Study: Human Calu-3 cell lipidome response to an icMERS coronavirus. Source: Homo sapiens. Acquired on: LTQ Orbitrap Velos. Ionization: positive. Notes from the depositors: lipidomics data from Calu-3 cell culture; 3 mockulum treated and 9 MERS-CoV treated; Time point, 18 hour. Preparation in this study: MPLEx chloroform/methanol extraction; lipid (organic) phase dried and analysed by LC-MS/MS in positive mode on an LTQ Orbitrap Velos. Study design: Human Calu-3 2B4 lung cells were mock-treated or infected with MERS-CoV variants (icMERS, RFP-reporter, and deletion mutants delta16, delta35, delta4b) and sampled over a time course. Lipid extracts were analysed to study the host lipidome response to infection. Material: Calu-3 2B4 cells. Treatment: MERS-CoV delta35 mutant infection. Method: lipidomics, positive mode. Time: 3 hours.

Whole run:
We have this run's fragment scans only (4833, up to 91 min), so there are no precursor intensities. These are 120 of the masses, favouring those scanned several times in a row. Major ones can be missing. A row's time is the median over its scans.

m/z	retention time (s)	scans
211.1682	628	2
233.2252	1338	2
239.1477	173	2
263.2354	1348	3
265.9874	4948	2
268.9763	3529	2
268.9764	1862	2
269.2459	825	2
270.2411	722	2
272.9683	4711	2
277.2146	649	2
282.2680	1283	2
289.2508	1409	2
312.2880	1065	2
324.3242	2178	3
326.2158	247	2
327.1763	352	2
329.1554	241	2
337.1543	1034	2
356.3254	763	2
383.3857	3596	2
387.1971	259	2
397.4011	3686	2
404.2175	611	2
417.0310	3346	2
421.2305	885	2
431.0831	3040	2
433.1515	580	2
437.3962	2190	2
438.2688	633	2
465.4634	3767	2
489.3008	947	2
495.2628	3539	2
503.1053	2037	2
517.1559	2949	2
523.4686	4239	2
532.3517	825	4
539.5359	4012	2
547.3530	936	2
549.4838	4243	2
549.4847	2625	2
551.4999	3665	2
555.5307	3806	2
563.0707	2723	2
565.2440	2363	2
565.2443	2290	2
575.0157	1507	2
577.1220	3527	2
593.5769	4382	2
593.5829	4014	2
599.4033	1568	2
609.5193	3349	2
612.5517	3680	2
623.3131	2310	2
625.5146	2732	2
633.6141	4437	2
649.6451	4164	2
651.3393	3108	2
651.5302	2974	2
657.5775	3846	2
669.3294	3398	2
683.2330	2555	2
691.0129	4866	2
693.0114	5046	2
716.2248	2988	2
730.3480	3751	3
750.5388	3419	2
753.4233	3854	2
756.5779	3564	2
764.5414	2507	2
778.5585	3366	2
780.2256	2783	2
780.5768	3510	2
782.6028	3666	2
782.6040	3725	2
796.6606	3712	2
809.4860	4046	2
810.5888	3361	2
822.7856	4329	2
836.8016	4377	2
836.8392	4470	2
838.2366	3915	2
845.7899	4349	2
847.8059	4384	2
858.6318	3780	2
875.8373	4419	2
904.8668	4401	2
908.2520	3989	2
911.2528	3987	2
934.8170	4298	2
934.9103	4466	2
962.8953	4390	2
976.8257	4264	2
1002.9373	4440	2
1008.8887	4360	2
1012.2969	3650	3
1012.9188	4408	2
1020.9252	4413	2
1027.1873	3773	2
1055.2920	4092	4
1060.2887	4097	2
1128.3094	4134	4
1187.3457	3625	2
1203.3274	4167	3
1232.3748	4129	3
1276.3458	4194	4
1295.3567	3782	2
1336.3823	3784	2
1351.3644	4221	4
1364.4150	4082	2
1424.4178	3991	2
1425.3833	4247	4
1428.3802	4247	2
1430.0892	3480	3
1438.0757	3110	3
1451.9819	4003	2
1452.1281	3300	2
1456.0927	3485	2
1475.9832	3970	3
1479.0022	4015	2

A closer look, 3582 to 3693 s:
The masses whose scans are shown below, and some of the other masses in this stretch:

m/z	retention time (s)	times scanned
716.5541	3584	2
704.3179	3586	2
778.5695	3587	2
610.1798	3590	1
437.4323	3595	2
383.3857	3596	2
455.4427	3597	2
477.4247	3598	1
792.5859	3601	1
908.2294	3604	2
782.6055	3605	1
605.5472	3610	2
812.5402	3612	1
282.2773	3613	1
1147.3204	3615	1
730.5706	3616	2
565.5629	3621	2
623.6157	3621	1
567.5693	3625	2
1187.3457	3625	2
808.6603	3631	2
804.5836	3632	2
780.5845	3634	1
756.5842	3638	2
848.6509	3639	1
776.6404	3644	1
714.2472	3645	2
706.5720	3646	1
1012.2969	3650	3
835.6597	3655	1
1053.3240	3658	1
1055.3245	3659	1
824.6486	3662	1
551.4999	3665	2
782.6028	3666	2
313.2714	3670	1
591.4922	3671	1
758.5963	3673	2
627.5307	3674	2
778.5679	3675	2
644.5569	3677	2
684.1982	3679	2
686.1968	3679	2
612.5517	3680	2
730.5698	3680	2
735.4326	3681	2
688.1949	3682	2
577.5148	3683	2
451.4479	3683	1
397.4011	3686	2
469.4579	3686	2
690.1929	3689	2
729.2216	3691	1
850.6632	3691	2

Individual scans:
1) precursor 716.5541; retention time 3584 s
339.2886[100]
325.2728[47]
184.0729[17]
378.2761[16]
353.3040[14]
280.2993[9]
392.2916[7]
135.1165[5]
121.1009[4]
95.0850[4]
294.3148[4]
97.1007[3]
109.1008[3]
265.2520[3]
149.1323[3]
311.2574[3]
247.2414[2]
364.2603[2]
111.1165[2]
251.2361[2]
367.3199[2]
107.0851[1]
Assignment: Ion C40H79NO7P+, likely [M+H]+ of C40H78NO7P; structure open.
Peak formulas, by exact mass: 392.2916 C20H43NO4P+ | 378.2761 C19H41NO4P+ | 353.3040 C22H41O3+ | 339.2886 C21H39O3+ | 325.2728 C20H37O3+ | 280.2993 C19H38N+ | 184.0729 C5H15NO4P+ | 135.1165 C10H15+ | 121.1009 C9H13+ | 95.0850 C7H11+

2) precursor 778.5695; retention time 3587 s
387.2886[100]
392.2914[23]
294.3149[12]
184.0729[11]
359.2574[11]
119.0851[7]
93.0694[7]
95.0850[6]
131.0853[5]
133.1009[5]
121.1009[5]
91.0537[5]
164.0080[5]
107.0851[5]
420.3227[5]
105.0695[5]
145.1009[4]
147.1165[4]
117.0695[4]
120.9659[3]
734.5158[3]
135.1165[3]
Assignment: The ion is C45H81NO7P+.
Peak formulas, by exact mass: 420.3227 C22H47NO4P+ | 392.2914 C20H43NO4P+ | 387.2886 C25H39O3+ | 359.2574 C23H35O3+ | 294.3149 C20H40N+ | 184.0729 C5H15NO4P+ | 145.1009 C11H13+ | 133.1009 C10H13+ | 131.0853 C10H11+ | 121.1009 C9H13+ | 119.0851 C9H11+ | 107.0851 C8H11+ | 105.0695 C8H9+ | 95.0850 C7H11+ | 93.0694 C7H9+ | 91.0537 C7H7+

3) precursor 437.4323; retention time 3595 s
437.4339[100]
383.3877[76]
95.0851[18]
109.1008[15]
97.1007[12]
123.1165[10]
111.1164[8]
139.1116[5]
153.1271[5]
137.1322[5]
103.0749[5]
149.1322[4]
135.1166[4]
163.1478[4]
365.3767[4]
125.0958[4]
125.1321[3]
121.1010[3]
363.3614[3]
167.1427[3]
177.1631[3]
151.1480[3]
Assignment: Formula only (level 4): ion C29H57O2+; adduct uncertain.
Peak formulas, by exact mass: 437.4339 precursor | 383.3877 C25H51O2+ | 365.3767 C25H49O+ | 363.3614 C25H47O+ | 167.1427 C11H19O+ | 163.1478 C12H19+ | 153.1271 C10H17O+ | 149.1322 C11H17+ | 139.1116 C9H15O+ | 137.1322 C10H17+ | 135.1166 C10H15+ | 125.1321 C9H17+ | 125.0958 C8H13O+ | 123.1165 C9H15+ | 121.1010 C9H13+ | 111.1164 C8H15+ | 109.1008 C8H13+ | 103.0749 C5H11O2+ | 97.1007 C7H13+ | 95.0851 C7H11+

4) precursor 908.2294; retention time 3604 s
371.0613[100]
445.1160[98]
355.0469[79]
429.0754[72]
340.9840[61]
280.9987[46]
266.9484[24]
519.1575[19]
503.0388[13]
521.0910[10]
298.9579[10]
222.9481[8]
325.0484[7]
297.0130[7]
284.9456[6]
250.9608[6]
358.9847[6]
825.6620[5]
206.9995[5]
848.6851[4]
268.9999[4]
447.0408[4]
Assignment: Reads as siloxane background ion. A better scan would help confirm this.

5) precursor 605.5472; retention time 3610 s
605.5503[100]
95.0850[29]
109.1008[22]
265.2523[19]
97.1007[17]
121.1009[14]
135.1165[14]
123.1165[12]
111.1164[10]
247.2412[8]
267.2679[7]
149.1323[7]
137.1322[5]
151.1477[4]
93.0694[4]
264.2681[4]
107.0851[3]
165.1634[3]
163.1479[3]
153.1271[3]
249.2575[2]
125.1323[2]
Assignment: The ion is C39H73O4+. Class: Glycerolipids.
Peak formulas, by exact mass: 605.5503 precursor | 267.2679 C18H35O+ | 265.2523 C18H33O+ | 249.2575 C18H33+ | 247.2412 C18H31+ | 165.1634 C12H21+ | 163.1479 C12H19+ | 153.1271 C10H17O+ | 151.1477 C11H19+ | 149.1323 C11H17+ | 137.1322 C10H17+ | 135.1165 C10H15+ | 125.1323 C9H17+ | 123.1165 C9H15+ | 121.1009 C9H13+ | 111.1164 C8H15+ | 109.1008 C8H13+ | 107.0851 C8H11+ | 97.1007 C7H13+ | 95.0850 C7H11+ | 93.0694 C7H9+

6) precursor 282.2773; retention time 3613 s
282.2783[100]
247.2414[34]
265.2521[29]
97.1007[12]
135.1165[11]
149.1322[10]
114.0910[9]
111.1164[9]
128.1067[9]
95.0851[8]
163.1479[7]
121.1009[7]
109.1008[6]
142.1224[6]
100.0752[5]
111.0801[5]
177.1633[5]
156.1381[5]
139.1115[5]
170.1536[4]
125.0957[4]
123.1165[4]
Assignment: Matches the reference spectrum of FA 18:1 amide: C18H35NO, ion [M+H]+.
Peak formulas, by exact mass: 282.2783 precursor | 265.2521 C18H33O+ | 247.2414 C18H31+ | 170.1536 C10H20NO+ | 156.1381 C9H18NO+ | 149.1322 C11H17+ | 142.1224 C8H16NO+ | 139.1115 C9H15O+ | 135.1165 C10H15+ | 128.1067 C7H14NO+ | 125.0957 C8H13O+ | 123.1165 C9H15+ | 121.1009 C9H13+ | 114.0910 C6H12NO+ | 111.1164 C8H15+ | 111.0801 C7H11O+ | 109.1008 C8H13+ | 100.0752 C5H10NO+ | 97.1007 C7H13+ | 95.0851 C7H11+

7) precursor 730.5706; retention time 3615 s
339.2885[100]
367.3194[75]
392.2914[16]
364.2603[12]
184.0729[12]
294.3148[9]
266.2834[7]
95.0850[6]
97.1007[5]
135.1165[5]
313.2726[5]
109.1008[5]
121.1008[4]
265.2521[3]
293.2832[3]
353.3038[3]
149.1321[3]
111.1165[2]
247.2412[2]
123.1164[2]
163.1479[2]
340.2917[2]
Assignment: The ion is C41H81NO7P+. Class: Glycerophospholipids.
Peak formulas, by exact mass: 392.2914 C20H43NO4P+ | 367.3194 C23H43O3+ | 364.2603 C18H39NO4P+ | 339.2885 C21H39O3+ | 313.2726 C19H37O3+ | 294.3148 C20H40N+ | 266.2834 C18H36N+ | 184.0729 C5H15NO4P+ | 135.1165 C10H15+ | 121.1008 C9H13+ | 109.1008 C8H13+ | 97.1007 C7H13+ | 95.0850 C7H11+

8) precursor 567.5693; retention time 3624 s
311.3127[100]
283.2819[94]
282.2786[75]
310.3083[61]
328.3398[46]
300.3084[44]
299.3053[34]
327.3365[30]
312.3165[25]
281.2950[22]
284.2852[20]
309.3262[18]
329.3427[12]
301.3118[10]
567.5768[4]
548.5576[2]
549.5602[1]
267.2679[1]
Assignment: The ion is C36H73N2O2+. The selected precursor is its M+2 isotope peak.

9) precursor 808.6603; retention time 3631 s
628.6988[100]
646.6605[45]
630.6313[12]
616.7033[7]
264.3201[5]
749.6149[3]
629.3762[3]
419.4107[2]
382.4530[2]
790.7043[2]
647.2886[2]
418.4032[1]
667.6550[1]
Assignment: The ion is C48H90NO8+. A better scan would help confirm this. Some main peaks are unassigned, so the spectrum may be mixed.

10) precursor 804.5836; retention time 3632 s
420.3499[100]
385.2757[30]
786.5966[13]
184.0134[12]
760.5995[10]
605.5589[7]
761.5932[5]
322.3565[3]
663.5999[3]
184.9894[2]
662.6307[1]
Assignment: The ion is C47H83NO7P+. Class: Glycerophospholipids. A better scan would help confirm this.
Peak formulas, by exact mass: 760.5995 C46H83NO5P+ | 385.2757 C28H35N+•

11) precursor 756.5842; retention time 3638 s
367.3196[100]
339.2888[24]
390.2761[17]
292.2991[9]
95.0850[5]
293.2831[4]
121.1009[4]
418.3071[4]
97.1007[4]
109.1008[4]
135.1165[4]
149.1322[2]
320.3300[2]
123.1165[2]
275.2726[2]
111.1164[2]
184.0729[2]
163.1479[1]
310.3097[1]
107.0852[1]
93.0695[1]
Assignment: The ion is C43H83NO7P+. Class: Glycerophospholipids.
Peak formulas, by exact mass: 390.2761 C20H41NO4P+ | 367.3196 C23H43O3+ | 339.2888 C21H39O3+ | 293.2831 C20H37O+ | 292.2991 C20H38N+ | 95.0850 C7H11+

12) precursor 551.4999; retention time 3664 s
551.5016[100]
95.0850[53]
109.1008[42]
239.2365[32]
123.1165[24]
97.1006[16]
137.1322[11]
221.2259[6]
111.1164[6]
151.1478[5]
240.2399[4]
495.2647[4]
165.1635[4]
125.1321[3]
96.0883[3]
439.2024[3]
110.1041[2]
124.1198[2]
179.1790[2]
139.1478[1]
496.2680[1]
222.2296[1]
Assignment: The ion is C35H67O4+. Class: Glycerolipids.
Peak formulas, by exact mass: 551.5016 precursor | 239.2365 C16H31O+ | 221.2259 C16H29+ | 165.1635 C12H21+ | 151.1478 C11H19+ | 137.1322 C10H17+ | 125.1321 C9H17+ | 123.1165 C9H15+ | 111.1164 C8H15+ | 109.1008 C8H13+ | 97.1006 C7H13+ | 95.0850 C7H11+

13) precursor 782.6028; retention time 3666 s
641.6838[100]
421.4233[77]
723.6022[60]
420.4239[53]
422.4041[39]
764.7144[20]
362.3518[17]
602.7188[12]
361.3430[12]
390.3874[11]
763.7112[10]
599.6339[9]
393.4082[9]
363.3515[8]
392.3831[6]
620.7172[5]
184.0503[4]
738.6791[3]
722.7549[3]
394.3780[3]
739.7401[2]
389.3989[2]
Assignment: Best ion formula, uncertain: C45H85NO7P+. A better scan would help confirm this. Some main peaks are unassigned, so the spectrum may be mixed.

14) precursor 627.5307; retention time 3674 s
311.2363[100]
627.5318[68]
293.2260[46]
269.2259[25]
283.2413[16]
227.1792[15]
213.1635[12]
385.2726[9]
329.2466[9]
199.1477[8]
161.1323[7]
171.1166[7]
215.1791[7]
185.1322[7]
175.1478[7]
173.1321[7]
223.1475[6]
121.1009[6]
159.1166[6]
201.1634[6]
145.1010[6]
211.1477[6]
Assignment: The ion is C41H71O4+. Class: Glycerolipids.
Peak formulas, by exact mass: 627.5318 precursor | 385.2726 C25H37O3+ | 329.2466 C22H33O2+ | 311.2363 C22H31O+ | 293.2260 C22H29+ | 283.2413 C21H31+ | 269.2259 C20H29+ | 227.1792 C17H23+ | 223.1475 C17H19+ | 215.1791 C16H23+ | 213.1635 C16H21+ | 211.1477 C16H19+ | 201.1634 C15H21+ | 199.1477 C15H19+ | 185.1322 C14H17+ | 175.1478 C13H19+ | 173.1321 C13H17+ | 171.1166 C13H15+ | 161.1323 C12H17+ | 159.1166 C12H15+ | 145.1010 C11H13+ | 121.1009 C9H13+

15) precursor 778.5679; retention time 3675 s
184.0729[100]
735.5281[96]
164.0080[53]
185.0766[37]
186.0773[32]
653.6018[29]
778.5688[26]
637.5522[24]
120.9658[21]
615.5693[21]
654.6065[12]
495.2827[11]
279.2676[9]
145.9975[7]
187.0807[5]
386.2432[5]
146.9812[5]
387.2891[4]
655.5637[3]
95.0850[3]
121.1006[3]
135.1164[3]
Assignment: Best ion formula, uncertain: C43H82NNaO7P+.
Peak formulas, by exact mass: 778.5688 precursor | 735.5281 C41H77NaO7P+ | 495.2827 C25H45NaO6P+ | 279.2676 C19H35O+ | 164.0080 C2H8NNaO4P+ | 146.9812 C2H5NaO4P+ | 145.9975 C2H6NNaO3P+

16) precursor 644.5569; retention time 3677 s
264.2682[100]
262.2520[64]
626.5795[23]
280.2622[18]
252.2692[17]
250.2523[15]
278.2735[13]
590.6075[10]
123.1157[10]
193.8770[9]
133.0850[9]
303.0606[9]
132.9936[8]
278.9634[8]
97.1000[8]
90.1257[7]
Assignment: Best ion formula, uncertain: C41H74NO4+. This ion alone may not settle the call.
Peak formulas, by exact mass: 280.2622 C18H34NO+ | 264.2682 C18H34N+ | 262.2520 C18H32N+ | 250.2523 C17H32N+ | 123.1157 C9H15+ | 97.1000 C7H13+

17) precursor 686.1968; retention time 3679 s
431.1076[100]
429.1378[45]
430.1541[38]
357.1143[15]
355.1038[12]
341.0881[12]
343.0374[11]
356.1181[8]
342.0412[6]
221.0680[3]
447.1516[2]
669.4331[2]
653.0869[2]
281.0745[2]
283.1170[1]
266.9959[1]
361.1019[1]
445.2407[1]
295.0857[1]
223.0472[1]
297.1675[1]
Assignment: Reads as siloxane background ion. A better scan would help confirm this.

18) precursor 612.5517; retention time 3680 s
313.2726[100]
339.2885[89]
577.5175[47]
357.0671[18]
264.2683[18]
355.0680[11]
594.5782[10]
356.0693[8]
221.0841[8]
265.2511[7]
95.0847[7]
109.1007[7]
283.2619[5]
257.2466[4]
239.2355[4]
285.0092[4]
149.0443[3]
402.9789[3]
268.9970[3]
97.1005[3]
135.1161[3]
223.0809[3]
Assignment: diacylglycerol; DG 16:0_18:1; C37H70O5; [M+NH4]+.
Peak formulas, by exact mass: 577.5175 C37H69O4+ | 339.2885 C21H39O3+ | 313.2726 C19H37O3+ | 283.2619 C18H35O2+ | 265.2511 C18H33O+ | 264.2683 C18H34N+ | 109.1007 C8H13+ | 95.0847 C7H11+

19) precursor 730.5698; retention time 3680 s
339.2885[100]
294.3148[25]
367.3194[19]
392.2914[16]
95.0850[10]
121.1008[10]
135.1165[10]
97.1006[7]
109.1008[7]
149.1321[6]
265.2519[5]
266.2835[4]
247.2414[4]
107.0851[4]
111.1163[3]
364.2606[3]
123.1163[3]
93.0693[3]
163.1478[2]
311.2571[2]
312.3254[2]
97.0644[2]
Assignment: The ion is C41H81NO7P+.
Peak formulas, by exact mass: 392.2914 C20H43NO4P+ | 367.3194 C23H43O3+ | 339.2885 C21H39O3+ | 294.3148 C20H40N+ | 266.2835 C18H36N+ | 265.2519 C18H33O+ | 149.1321 C11H17+ | 135.1165 C10H15+ | 121.1008 C9H13+ | 109.1008 C8H13+ | 97.1006 C7H13+ | 95.0850 C7H11+

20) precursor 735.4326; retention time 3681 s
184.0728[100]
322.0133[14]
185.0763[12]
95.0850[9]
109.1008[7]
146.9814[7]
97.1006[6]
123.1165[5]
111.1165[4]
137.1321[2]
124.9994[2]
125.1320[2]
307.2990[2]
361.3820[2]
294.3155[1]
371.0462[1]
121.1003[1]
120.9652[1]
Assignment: By mass alone: 123.1165 C9H15+, 109.1008 C8H13+, 97.1006 C7H13+, 95.0850 C7H11+.

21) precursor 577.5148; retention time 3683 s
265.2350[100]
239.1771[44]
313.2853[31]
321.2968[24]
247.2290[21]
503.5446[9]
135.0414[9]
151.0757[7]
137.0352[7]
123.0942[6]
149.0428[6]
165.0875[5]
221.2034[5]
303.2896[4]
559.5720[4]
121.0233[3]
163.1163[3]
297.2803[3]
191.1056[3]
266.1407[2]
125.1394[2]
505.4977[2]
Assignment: Best ion formula, uncertain: C37H69O4+. A better scan would help confirm this.

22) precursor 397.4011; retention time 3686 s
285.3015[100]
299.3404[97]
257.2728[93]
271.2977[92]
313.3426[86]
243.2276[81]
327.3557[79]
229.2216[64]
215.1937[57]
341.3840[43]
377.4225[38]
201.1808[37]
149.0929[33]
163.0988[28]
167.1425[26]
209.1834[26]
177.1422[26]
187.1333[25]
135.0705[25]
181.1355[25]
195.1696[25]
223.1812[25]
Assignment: Best ion formula, uncertain: C26H53O2+. Some main peaks are unassigned, so the spectrum may be mixed.

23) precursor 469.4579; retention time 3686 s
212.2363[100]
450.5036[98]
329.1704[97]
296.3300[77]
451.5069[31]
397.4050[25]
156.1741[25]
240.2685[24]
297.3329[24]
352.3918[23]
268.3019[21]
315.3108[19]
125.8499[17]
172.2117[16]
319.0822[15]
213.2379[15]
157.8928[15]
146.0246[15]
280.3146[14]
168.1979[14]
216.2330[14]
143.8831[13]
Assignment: Best ion formula, uncertain: C30H61O3+. A better scan would help confirm this.

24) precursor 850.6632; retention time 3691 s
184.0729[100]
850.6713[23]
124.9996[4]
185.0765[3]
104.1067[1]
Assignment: Ion C50H93NO7P+, likely [M+H]+ of C50H92NO7P; structure open.
Peak formulas, by exact mass: 850.6713 precursor | 184.0729 C5H15NO4P+ | 124.9996 C2H6O4P+

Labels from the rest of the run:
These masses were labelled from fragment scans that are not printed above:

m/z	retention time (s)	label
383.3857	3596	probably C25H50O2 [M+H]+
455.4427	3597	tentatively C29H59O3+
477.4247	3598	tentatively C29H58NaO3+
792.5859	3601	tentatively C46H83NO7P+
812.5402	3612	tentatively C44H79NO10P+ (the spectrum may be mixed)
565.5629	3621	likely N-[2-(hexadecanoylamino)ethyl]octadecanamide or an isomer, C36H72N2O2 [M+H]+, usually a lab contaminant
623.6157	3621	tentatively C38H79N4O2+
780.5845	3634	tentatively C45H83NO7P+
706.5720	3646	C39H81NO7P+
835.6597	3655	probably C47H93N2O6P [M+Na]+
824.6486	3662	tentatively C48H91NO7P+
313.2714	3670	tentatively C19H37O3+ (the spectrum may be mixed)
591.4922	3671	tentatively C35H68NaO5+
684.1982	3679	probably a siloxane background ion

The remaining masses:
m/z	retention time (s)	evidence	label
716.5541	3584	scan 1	probably C40H78NO7P [M+H]+
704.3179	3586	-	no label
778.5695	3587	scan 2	C45H81NO7P+
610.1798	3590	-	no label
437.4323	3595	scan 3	C29H57O2+
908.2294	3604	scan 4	probably a siloxane background ion
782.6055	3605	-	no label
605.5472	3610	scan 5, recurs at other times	C39H73O4+ (perhaps background, or a peak's tail)
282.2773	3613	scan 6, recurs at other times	putatively FA 18:1 amide, C18H35NO [M+H]+, usually a lab contaminant (perhaps background, or a peak's tail)
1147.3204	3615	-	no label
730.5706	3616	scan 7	C41H81NO7P+
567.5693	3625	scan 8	perhaps an isotope peak of C36H73N2O2+
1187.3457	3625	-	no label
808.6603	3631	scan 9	probably C48H90NO8+ (the spectrum may be mixed)
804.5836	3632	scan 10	probably C47H83NO7P+
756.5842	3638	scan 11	C43H83NO7P+
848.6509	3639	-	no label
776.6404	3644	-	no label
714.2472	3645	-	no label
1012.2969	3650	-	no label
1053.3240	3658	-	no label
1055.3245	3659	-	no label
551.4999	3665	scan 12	C35H67O4+
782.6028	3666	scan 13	tentatively C45H85NO7P+ (the spectrum may be mixed)
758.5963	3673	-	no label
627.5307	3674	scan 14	C41H71O4+
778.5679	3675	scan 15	tentatively C43H82NNaO7P+
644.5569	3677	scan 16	tentatively C41H74NO4+
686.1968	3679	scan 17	probably a siloxane background ion
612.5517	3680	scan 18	DG 16:0_18:1, C37H70O5 [M+NH4]+
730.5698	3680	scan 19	C41H81NO7P+
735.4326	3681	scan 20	no label
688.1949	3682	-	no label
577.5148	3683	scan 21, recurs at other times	tentatively C37H69O4+ (perhaps background, or a peak's tail)
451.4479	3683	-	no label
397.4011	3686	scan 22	tentatively C26H53O2+ (the spectrum may be mixed)
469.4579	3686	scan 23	tentatively C30H61O3+
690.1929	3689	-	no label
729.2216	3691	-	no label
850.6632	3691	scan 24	probably C50H92NO7P [M+H]+